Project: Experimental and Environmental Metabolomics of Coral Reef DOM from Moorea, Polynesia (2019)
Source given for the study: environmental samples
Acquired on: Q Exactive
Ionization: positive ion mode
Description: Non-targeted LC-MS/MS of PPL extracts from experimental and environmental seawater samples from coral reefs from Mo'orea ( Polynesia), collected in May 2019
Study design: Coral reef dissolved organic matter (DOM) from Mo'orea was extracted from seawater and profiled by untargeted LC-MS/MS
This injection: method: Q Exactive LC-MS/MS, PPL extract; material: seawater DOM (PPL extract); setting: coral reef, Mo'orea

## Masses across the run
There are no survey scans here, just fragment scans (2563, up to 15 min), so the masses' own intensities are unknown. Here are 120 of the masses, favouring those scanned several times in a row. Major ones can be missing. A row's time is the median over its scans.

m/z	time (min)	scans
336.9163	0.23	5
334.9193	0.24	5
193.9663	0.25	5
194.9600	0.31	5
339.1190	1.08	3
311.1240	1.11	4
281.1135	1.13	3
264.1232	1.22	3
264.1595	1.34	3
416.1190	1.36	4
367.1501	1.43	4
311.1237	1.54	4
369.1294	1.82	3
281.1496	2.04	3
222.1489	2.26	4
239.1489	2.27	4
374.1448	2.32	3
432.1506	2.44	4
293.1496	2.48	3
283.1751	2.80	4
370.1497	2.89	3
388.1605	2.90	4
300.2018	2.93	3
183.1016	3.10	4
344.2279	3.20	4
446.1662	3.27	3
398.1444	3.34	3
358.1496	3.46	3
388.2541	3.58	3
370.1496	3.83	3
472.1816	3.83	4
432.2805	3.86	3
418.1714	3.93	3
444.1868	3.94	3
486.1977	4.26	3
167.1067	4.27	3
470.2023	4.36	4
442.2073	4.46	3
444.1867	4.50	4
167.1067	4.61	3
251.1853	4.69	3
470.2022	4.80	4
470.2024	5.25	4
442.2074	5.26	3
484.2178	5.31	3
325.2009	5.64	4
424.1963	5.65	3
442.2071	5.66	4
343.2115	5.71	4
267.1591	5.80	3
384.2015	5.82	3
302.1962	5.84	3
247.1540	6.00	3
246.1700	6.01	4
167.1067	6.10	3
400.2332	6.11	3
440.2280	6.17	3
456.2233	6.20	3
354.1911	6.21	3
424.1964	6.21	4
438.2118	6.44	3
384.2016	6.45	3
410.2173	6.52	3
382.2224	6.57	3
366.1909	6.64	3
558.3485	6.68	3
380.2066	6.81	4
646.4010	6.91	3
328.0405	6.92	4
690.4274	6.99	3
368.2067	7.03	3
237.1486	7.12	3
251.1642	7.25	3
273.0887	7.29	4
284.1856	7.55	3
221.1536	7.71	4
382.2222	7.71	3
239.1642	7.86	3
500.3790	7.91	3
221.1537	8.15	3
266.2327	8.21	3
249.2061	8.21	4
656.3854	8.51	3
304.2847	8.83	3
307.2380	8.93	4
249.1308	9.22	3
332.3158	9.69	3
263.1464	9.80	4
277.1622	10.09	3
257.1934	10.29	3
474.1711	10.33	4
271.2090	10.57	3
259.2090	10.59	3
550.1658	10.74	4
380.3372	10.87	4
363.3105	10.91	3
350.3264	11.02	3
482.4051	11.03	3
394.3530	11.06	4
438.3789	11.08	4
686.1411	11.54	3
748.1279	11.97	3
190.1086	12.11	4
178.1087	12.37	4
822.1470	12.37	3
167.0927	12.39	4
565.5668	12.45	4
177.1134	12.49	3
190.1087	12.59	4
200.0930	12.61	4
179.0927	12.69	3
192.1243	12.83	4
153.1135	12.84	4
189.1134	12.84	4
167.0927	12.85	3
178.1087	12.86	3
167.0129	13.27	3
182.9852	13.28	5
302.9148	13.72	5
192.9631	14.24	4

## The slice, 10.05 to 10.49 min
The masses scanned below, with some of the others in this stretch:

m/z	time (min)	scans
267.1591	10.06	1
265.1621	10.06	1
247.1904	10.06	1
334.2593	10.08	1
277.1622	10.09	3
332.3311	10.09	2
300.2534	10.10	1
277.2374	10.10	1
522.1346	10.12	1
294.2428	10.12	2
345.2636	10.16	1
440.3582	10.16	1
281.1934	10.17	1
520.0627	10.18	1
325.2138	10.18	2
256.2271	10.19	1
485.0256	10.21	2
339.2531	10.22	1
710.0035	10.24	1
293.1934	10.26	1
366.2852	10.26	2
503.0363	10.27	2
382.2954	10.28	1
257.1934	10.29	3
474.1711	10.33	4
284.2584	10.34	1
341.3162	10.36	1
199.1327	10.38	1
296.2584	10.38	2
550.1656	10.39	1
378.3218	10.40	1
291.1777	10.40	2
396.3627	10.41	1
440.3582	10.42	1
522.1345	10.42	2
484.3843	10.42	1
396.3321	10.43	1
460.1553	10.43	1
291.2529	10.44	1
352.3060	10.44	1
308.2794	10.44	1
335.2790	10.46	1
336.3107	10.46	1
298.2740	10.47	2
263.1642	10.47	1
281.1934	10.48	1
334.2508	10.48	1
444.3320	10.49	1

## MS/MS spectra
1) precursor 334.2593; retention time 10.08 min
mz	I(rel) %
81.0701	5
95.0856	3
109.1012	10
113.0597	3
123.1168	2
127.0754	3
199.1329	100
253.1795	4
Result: Ion C17H36NO5+, likely [M+NH4]+ of C17H32O5; structure open. Much of the strong signal is not assigned to this ion.

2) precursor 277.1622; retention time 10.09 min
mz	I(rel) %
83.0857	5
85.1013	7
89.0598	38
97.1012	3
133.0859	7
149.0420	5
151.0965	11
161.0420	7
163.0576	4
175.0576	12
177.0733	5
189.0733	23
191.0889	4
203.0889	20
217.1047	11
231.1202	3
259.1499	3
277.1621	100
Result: Tentative composition C17H25OS+. This scan alone may not settle the call. Confidence 0.90.
Peak formulas, by exact mass:
  277.1621 C17H25OS+ (precursor)
  231.1202 C15H19S+ (loss of C2H6O)
  217.1047 C14H17S+ (loss of C3H8O)
  203.0889 C13H15S+ (loss of C4H10O)
  191.0889 C12H15S+ (loss of C5H10O)
  189.0733 C12H13S+ (loss of C5H12O)
  177.0733 C11H13S+ (loss of C6H12O)
  175.0576 C11H11S+ (loss of C6H14O)
  163.0576 C10H11S+ (loss of C7H14O)
  161.0420 C10H9S+ (loss of C7H16O)
  149.0420 C9H9S+ (loss of C8H16O)
  97.1012 C7H13+ (loss of C10H12OS)
  85.1013 C6H13+ (loss of C11H12OS)
  83.0857 C6H11+ (loss of C11H14OS)

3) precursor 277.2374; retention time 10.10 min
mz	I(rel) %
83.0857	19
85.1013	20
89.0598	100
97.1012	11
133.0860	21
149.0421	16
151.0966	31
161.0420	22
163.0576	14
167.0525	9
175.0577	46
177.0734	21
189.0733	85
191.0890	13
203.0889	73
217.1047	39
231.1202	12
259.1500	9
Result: Ion C15H33O4+, likely [M+H]+ of C15H32O4; structure open.

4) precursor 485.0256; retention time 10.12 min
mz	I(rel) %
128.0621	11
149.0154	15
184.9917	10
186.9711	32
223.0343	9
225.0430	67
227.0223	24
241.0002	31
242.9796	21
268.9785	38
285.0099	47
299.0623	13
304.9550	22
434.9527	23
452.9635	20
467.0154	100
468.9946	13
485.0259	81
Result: Losses from the precursor: H2O to 467.0154. Formula: undetermined. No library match.

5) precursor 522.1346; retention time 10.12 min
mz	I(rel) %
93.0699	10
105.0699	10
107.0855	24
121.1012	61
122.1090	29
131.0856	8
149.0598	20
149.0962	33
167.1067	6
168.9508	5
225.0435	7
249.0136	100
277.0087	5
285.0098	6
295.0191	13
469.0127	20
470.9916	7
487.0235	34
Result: Low-mass fragments fit 167.1067 C10H15O2+, 149.0962 C10H13O+, 131.0856 C10H11+, 121.1012 C9H13+, 107.0855 C8H11+, 105.0699 C8H9+, 93.0699 C7H9+. Formula: undetermined. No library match.

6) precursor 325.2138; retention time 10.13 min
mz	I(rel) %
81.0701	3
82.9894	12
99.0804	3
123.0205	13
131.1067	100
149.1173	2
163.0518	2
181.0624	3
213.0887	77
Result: Tentative composition C15H34O5P+. Confidence 0.78.
Peak formulas, by exact mass:
  213.0887 C7H18O5P+ (loss of C8H16)
  131.1067 C7H15O2+ (loss of C8H19O3P)
  123.0205 C3H8O3P+
  82.9894 H4O3P+

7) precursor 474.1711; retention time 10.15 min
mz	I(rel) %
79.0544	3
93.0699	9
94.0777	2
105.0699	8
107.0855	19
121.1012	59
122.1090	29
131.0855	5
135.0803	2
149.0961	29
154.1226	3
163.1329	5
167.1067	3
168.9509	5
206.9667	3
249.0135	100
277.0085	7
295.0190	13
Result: Low-mass fragments fit 149.0961 C10H13O+, 131.0855 C10H11+, 121.1012 C9H13+, 107.0855 C8H11+, 105.0699 C8H9+, 93.0699 C7H9+. Formula: undetermined. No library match.

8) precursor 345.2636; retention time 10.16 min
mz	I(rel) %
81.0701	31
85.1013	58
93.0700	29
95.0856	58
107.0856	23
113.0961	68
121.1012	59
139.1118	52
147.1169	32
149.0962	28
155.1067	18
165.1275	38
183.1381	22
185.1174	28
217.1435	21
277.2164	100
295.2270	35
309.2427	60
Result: A weak lead: FA 18:1;O3 methyl ester, C19H36O5, [M+H]+. Confidence 0.54.
Peak formulas, by exact mass:
  309.2427 C19H33O3+ (loss of 2 H2O)
  295.2270 C18H31O3+
  277.2164 C18H29O2+
  217.1435 C11H21O4+ (loss of C8H16O)
  185.1174 C10H17O3+ (loss of C9H20O2)
  183.1381 C11H19O2+ (loss of C8H18O3)
  165.1275 C11H17O+
  155.1067 C9H15O2+ (loss of C10H22O3)
  149.0962 C10H13O+
  147.1169 C11H15+
  139.1118 C9H15O+
  121.1012 C9H13+
  113.0961 C7H13O+
  107.0856 C8H11+
  95.0856 C7H11+
  93.0700 C7H9+
  85.1013 C6H13+
  81.0701 C6H9+

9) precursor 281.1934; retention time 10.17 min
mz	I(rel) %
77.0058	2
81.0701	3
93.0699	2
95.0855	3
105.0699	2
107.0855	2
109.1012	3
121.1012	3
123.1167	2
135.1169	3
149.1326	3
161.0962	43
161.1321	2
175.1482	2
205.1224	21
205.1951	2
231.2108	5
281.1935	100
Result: Low-mass fragments fit 149.1326 C11H17+, 135.1169 C10H15+, 121.1012 C9H13+, 109.1012 C8H13+, 95.0855 C7H11+, 81.0701 C6H9+. Formula: undetermined. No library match.

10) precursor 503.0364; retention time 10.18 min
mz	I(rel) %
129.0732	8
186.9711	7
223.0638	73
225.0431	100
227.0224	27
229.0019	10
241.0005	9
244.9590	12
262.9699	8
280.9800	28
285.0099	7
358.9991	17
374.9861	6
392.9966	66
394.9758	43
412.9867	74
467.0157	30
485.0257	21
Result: Losses from the precursor: H2O to 485.0257, 2 H2O to 467.0157. Formula: undetermined. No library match.

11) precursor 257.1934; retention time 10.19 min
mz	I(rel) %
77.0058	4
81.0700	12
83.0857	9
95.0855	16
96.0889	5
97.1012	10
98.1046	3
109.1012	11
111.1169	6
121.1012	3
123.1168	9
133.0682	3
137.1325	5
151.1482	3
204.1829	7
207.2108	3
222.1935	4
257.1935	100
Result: Ion C15H29OS+, likely [M+H]+ of C15H28OS; structure open. Confidence 0.86.
Peak formulas, by exact mass:
  257.1935 C15H29OS+ (precursor)
  207.2108 C15H27+ (loss of H2OS)
  151.1482 C11H19+ (loss of C4H10OS)
  137.1325 C10H17+ (loss of C5H12OS)
  133.0682 C6H13OS+ (loss of C9H16)
  123.1168 C9H15+ (loss of C6H14OS)
  121.1012 C9H13+
  111.1169 C8H15+ (loss of C7H14OS)
  109.1012 C8H13+ (loss of C7H16OS)
  97.1012 C7H13+ (loss of C8H16OS)
  95.0855 C7H11+ (loss of C8H18OS)
  83.0857 C6H11+ (loss of C9H18OS)
  81.0700 C6H9+ (loss of C9H20OS)
  77.0058 C2H5OS+ (loss of C13H24)

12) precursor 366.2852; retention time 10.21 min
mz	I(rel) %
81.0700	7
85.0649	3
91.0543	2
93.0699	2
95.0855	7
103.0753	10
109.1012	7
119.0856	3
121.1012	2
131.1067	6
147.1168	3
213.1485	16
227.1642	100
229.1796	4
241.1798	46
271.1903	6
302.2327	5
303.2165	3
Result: Tentative composition C18H40NO6+. This scan alone may not settle the call. Much of the strong signal is not assigned to this ion.

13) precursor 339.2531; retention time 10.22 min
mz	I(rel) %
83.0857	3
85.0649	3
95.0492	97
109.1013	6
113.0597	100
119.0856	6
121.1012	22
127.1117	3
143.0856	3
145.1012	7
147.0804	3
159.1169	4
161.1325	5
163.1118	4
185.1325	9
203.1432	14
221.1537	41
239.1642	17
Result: Ion C20H35O4+, likely [M+H]+ of C20H34O4; structure open. Confidence 0.88.
Peak formulas, by exact mass:
  239.1642 C14H23O3+ (loss of C6H12O)
  221.1537 C14H21O2+ (loss of C6H14O2)
  185.1325 C14H17+
  163.1118 C11H15O+ (loss of C9H20O3)
  161.1325 C12H17+ (loss of C8H18O4)
  159.1169 C12H15+
  145.1012 C11H13+
  121.1012 C9H13+
  119.0856 C9H11+
  113.0597 C6H9O2+
  109.1013 C8H13+
  95.0492 C6H7O+

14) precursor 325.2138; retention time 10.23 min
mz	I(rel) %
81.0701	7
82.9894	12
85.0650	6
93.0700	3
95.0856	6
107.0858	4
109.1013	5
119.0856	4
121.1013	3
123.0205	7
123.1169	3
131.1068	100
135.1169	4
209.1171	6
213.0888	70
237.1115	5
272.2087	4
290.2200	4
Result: Tentative composition C15H34O5P+. Confidence 0.78.
Peak formulas, by exact mass:
  213.0888 C7H18O5P+ (loss of C8H16)
  131.1068 C7H15O2+ (loss of C8H19O3P)
  123.0205 C3H8O3P+
  109.1013 C8H13+
  95.0856 C7H11+
  85.0650 C5H9O+
  82.9894 H4O3P+
  81.0701 C6H9+

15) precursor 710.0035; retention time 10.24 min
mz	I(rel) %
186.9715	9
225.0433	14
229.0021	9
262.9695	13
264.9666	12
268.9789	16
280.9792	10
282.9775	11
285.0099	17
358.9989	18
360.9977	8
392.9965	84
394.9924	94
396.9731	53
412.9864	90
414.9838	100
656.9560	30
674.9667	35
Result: Losses from the precursor: H2O + NH3 to 674.9667. Formula: undetermined. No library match.

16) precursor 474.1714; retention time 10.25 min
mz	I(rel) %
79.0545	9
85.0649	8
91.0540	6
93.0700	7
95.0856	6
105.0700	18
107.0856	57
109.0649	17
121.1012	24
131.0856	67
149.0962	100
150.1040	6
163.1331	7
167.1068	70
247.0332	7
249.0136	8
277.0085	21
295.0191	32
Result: Low-mass fragments fit 167.1068 C10H15O2+, 163.1331 C8H19O3+, 149.0962 C10H13O+, 131.0856 C10H11+, 121.1012 C9H13+, 109.0649 C7H9O+, 107.0856 C8H11+, 105.0700 C8H9+, 95.0856 C7H11+, 93.0700 C7H9+, 91.0540 C7H7+, 85.0649 C5H9O+, 79.0545 C6H7+. Formula: undetermined. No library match.

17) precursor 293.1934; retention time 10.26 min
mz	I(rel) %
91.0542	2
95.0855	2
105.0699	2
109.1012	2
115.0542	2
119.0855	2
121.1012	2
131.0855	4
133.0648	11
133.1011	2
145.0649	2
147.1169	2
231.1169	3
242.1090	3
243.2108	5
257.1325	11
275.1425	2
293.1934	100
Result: Tentative composition C18H29OS+. The call may need more than this one scan. Confidence 0.54.
Peak formulas, by exact mass:
  293.1934 C18H29OS+ (precursor)
  243.2108 C18H27+ (loss of H2OS)
  147.1169 C11H15+ (loss of C7H14OS)
  145.0649 C10H9O+
  133.1011 C10H13+ (loss of C8H16OS)
  133.0648 C9H9O+ (loss of C9H20S)
  131.0855 C10H11+ (loss of C8H18OS)
  121.1012 C9H13+ (loss of C9H16OS)
  119.0855 C9H11+ (loss of C9H18OS)
  115.0542 C9H7+
  109.1012 C8H13+ (loss of C10H16OS)
  105.0699 C8H9+ (loss of C10H20OS)
  95.0855 C7H11+ (loss of C11H18OS)
  91.0542 C7H7+

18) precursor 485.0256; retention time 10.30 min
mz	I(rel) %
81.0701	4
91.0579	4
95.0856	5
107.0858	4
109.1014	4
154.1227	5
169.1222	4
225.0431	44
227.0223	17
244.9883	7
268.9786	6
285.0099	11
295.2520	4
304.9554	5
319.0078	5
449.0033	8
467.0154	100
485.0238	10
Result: Losses from the precursor: H2O to 467.0154. Low-mass fragments fit 154.1227 C9H16NO+. Formula: undetermined. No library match.

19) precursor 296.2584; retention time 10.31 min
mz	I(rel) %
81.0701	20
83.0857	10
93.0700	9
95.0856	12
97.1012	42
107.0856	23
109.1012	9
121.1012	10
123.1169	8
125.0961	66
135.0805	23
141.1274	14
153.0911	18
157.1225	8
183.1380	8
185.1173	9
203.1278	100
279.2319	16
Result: Composition C18H34NO2+; not identified further. Confidence 0.97.
Peak formulas, by exact mass:
  279.2319 C18H31O2+ (loss of NH3)
  183.1380 C11H19O2+ (loss of C7H15N)
  157.1225 C9H17O2+ (loss of C9H17N)
  153.0911 C9H13O2+ (loss of C9H21N)
  141.1274 C9H17O+ (loss of C9H17NO)
  135.0805 C9H11O+
  125.0961 C8H13O+ (loss of C10H21NO)
  123.1169 C9H15+ (loss of C9H19NO2)
  121.1012 C9H13+ (loss of C9H21NO2)
  109.1012 C8H13+ (loss of C10H21NO2)
  107.0856 C8H11+ (loss of C10H23NO2)
  97.1012 C7H13+ (loss of C11H21NO2)
  95.0856 C7H11+
  93.0700 C7H9+
  83.0857 C6H11+
  81.0701 C6H9+

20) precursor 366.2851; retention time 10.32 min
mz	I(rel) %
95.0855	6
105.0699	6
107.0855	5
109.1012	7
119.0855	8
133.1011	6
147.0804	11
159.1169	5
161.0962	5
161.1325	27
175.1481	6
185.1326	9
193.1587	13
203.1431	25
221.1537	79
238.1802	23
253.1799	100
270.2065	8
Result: Tentative composition C18H40NO6+. This scan alone may not settle the call. Confidence 0.73.
Peak formulas, by exact mass:
  270.2065 C15H28NO3+
  253.1799 C15H25O3+
  193.1587 C13H21O+
  185.1326 C14H17+
  175.1481 C13H19+
  161.1325 C12H17+
  161.0962 C11H13O+
  159.1169 C12H15+
  147.0804 C10H11O+
  133.1011 C10H13+
  119.0855 C9H11+
  109.1012 C8H13+
  107.0855 C8H11+
  105.0699 C8H9+
  95.0855 C7H11+

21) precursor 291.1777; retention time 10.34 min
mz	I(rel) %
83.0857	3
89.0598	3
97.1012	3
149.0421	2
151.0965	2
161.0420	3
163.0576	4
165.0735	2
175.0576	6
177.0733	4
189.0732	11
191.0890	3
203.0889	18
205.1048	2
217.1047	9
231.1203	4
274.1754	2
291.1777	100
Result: Tentative composition C18H27OS+. Confidence 0.90.
Peak formulas, by exact mass:
  291.1777 C18H27OS+ (precursor)
  231.1203 C15H19S+ (loss of C3H8O)
  217.1047 C14H17S+ (loss of C4H10O)
  205.1048 C13H17S+ (loss of C5H10O)
  203.0889 C13H15S+ (loss of C5H12O)
  191.0890 C12H15S+ (loss of C6H12O)
  189.0732 C12H13S+ (loss of C6H14O)
  177.0733 C11H13S+ (loss of C7H14O)
  175.0576 C11H11S+ (loss of C7H16O)
  165.0735 C10H13S+ (loss of C8H14O)
  163.0576 C10H11S+ (loss of C8H16O)
  161.0420 C10H9S+ (loss of C8H18O)
  149.0421 C9H9S+ (loss of C9H18O)
  97.1012 C7H13+ (loss of C11H14OS)
  83.0857 C6H11+

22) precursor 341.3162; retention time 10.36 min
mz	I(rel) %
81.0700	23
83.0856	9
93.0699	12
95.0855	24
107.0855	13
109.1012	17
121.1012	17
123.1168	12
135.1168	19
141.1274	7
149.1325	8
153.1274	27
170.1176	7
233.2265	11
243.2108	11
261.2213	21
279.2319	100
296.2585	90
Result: Tentative composition C20H41N2O2+. Another ion of the same compound would help confirm this. Confidence 0.66.
Peak formulas, by exact mass:
  296.2585 C18H34NO2+ (loss of C2H7N)
  233.2265 C17H29+
  170.1176 C9H16NO2+ (loss of C11H25N)
  153.1274 C10H17O+ (loss of C10H24N2O)
  149.1325 C11H17+
  141.1274 C9H17O+
  135.1168 C10H15+
  123.1168 C9H15+
  121.1012 C9H13+
  109.1012 C8H13+
  107.0855 C8H11+
  95.0855 C7H11+
  93.0699 C7H9+
  83.0856 C6H11+
  81.0700 C6H9+

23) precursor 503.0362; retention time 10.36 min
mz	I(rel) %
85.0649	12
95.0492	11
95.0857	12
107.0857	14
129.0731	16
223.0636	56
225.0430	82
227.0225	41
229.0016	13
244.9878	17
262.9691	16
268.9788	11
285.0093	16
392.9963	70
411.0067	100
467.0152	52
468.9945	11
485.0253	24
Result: Losses from the precursor: H2O to 485.0253, 2 H2O to 467.0152. Low-mass fragments fit 107.0857 C8H11+, 95.0857 C7H11+, 95.0492 C6H7O+, 85.0649 C5H9O+. Formula: undetermined. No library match.

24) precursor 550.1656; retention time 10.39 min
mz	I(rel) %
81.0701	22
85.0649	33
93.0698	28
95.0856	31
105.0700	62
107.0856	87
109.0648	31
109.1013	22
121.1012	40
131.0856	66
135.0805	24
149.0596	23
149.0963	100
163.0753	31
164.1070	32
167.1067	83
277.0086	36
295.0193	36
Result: Low-mass fragments fit 167.1067 C10H15O2+, 164.1070 C10H14NO+, 149.0963 C10H13O+, 135.0805 C9H11O+, 131.0856 C10H11+, 121.1012 C9H13+, 109.1013 C8H13+, 109.0648 C7H9O+, 107.0856 C8H11+, 105.0700 C8H9+, 95.0856 C7H11+, 93.0698 C7H9+, 85.0649 C5H9O+, 81.0701 C6H9+. Formula: undetermined. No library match.

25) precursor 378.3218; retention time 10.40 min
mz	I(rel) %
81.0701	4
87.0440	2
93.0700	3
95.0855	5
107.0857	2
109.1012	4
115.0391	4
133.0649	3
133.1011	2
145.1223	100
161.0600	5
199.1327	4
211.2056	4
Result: Ranked ion formulas (unconfirmed): C20H44NO5+ 0.87. If C20H44NO5+: assigned product ions: 145.1223 C8H17O2+, 109.1012 C8H13+, 95.0855 C7H11+, 81.0701 C6H9+. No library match.

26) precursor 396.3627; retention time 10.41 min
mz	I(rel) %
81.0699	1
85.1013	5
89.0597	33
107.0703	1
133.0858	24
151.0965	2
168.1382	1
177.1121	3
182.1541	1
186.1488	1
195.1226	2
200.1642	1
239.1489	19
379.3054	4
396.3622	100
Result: Low-mass fragments fit 151.0965 C6H15O4+, 133.0858 C6H13O3+, 89.0597 C4H9O2+, 85.1013 C6H13+. Formula: undetermined. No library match.

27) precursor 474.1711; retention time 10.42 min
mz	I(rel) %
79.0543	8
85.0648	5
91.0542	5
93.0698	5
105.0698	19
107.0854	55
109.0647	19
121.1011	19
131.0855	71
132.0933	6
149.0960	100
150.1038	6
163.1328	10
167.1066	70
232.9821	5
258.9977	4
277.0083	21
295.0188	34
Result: Low-mass fragments fit 163.1328 C8H19O3+, 149.0960 C10H13O+, 131.0855 C10H11+, 121.1011 C9H13+, 109.0647 C7H9O+, 107.0854 C8H11+, 105.0698 C8H9+, 93.0698 C7H9+, 91.0542 C7H7+, 79.0543 C6H7+. Formula: undetermined. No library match.

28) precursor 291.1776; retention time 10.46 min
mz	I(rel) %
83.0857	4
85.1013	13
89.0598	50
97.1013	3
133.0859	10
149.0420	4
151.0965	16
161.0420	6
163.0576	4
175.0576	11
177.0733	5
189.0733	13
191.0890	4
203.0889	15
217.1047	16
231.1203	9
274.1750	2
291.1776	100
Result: Tentative composition C18H27OS+. This scan alone may not settle the call. Confidence 0.88.
Peak formulas, by exact mass:
  291.1776 C18H27OS+ (precursor)
  231.1203 C15H19S+ (loss of C3H8O)
  217.1047 C14H17S+ (loss of C4H10O)
  203.0889 C13H15S+ (loss of C5H12O)
  191.0890 C12H15S+ (loss of C6H12O)
  189.0733 C12H13S+ (loss of C6H14O)
  177.0733 C11H13S+ (loss of C7H14O)
  175.0576 C11H11S+ (loss of C7H16O)
  163.0576 C10H11S+ (loss of C8H16O)
  161.0420 C10H9S+ (loss of C8H18O)
  149.0420 C9H9S+ (loss of C9H18O)
  97.1013 C7H13+ (loss of C11H14OS)
  85.1013 C6H13+
  83.0857 C6H11+

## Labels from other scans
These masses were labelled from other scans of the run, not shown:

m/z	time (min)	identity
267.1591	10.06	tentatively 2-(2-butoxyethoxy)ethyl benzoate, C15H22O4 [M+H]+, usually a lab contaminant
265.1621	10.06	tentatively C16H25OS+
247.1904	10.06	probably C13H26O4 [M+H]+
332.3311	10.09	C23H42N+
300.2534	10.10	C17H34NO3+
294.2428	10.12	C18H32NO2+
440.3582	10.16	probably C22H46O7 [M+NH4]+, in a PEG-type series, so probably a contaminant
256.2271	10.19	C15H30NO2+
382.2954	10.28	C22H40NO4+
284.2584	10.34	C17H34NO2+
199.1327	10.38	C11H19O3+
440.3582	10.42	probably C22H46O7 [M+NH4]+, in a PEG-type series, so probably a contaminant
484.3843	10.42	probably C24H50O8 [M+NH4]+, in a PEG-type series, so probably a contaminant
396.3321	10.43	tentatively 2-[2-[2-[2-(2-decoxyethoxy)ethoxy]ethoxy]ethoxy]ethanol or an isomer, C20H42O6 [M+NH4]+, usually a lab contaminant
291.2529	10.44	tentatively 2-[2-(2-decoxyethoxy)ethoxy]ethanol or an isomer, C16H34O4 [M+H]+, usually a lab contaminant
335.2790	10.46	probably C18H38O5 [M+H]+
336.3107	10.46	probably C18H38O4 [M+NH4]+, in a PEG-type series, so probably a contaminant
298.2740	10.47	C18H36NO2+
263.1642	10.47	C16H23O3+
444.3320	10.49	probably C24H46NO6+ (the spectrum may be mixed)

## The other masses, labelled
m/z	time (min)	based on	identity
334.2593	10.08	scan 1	probably C17H32O5 [M+NH4]+ (the spectrum may be mixed)
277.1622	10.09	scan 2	tentatively C17H25OS+
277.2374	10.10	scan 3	probably C15H32O4 [M+H]+
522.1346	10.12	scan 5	unknown
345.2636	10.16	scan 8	tentatively FA 18:1;O3 methyl ester, C19H36O5 [M+H]+
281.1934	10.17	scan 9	unknown
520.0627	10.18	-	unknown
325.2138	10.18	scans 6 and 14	tentatively C15H34O5P+
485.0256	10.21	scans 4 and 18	unknown
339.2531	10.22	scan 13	probably C20H34O4 [M+H]+
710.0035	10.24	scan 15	unknown
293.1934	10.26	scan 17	tentatively C18H29OS+
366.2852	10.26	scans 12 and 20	tentatively C18H40NO6+ (the spectrum may be mixed)
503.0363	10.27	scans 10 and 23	unknown
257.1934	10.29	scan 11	probably C15H28OS [M+H]+
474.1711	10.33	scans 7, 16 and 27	unknown
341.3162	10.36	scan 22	tentatively C20H41N2O2+
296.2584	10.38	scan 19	C18H34NO2+
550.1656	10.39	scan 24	unknown
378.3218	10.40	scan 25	unknown
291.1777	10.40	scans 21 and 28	tentatively C18H27OS+
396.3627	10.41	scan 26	unknown
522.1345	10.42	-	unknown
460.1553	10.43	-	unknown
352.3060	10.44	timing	probably [M+NH4]+ of the molecule that gives 335.2790 (C18H38O5)
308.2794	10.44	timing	probably [M+NH4]+ of the molecule that gives 291.2529 (tentatively 2-[2-(2-decoxyethoxy)ethoxy]ethanol or an isomer), usually a lab contaminant
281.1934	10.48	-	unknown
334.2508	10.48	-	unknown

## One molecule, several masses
- At 10.44 min, 2 masses probably come from one molecule, tentatively 2-[2-(2-decoxyethoxy)ethoxy]ethanol or an isomer (C16H34O4), usually a lab contaminant: 291.2529 [M+H]+ and 308.2794 [M+NH4]+.
- At 10.46 min, 2 masses probably come from one molecule, C18H38O5: 335.2790 [M+H]+ and 352.3060 [M+NH4]+.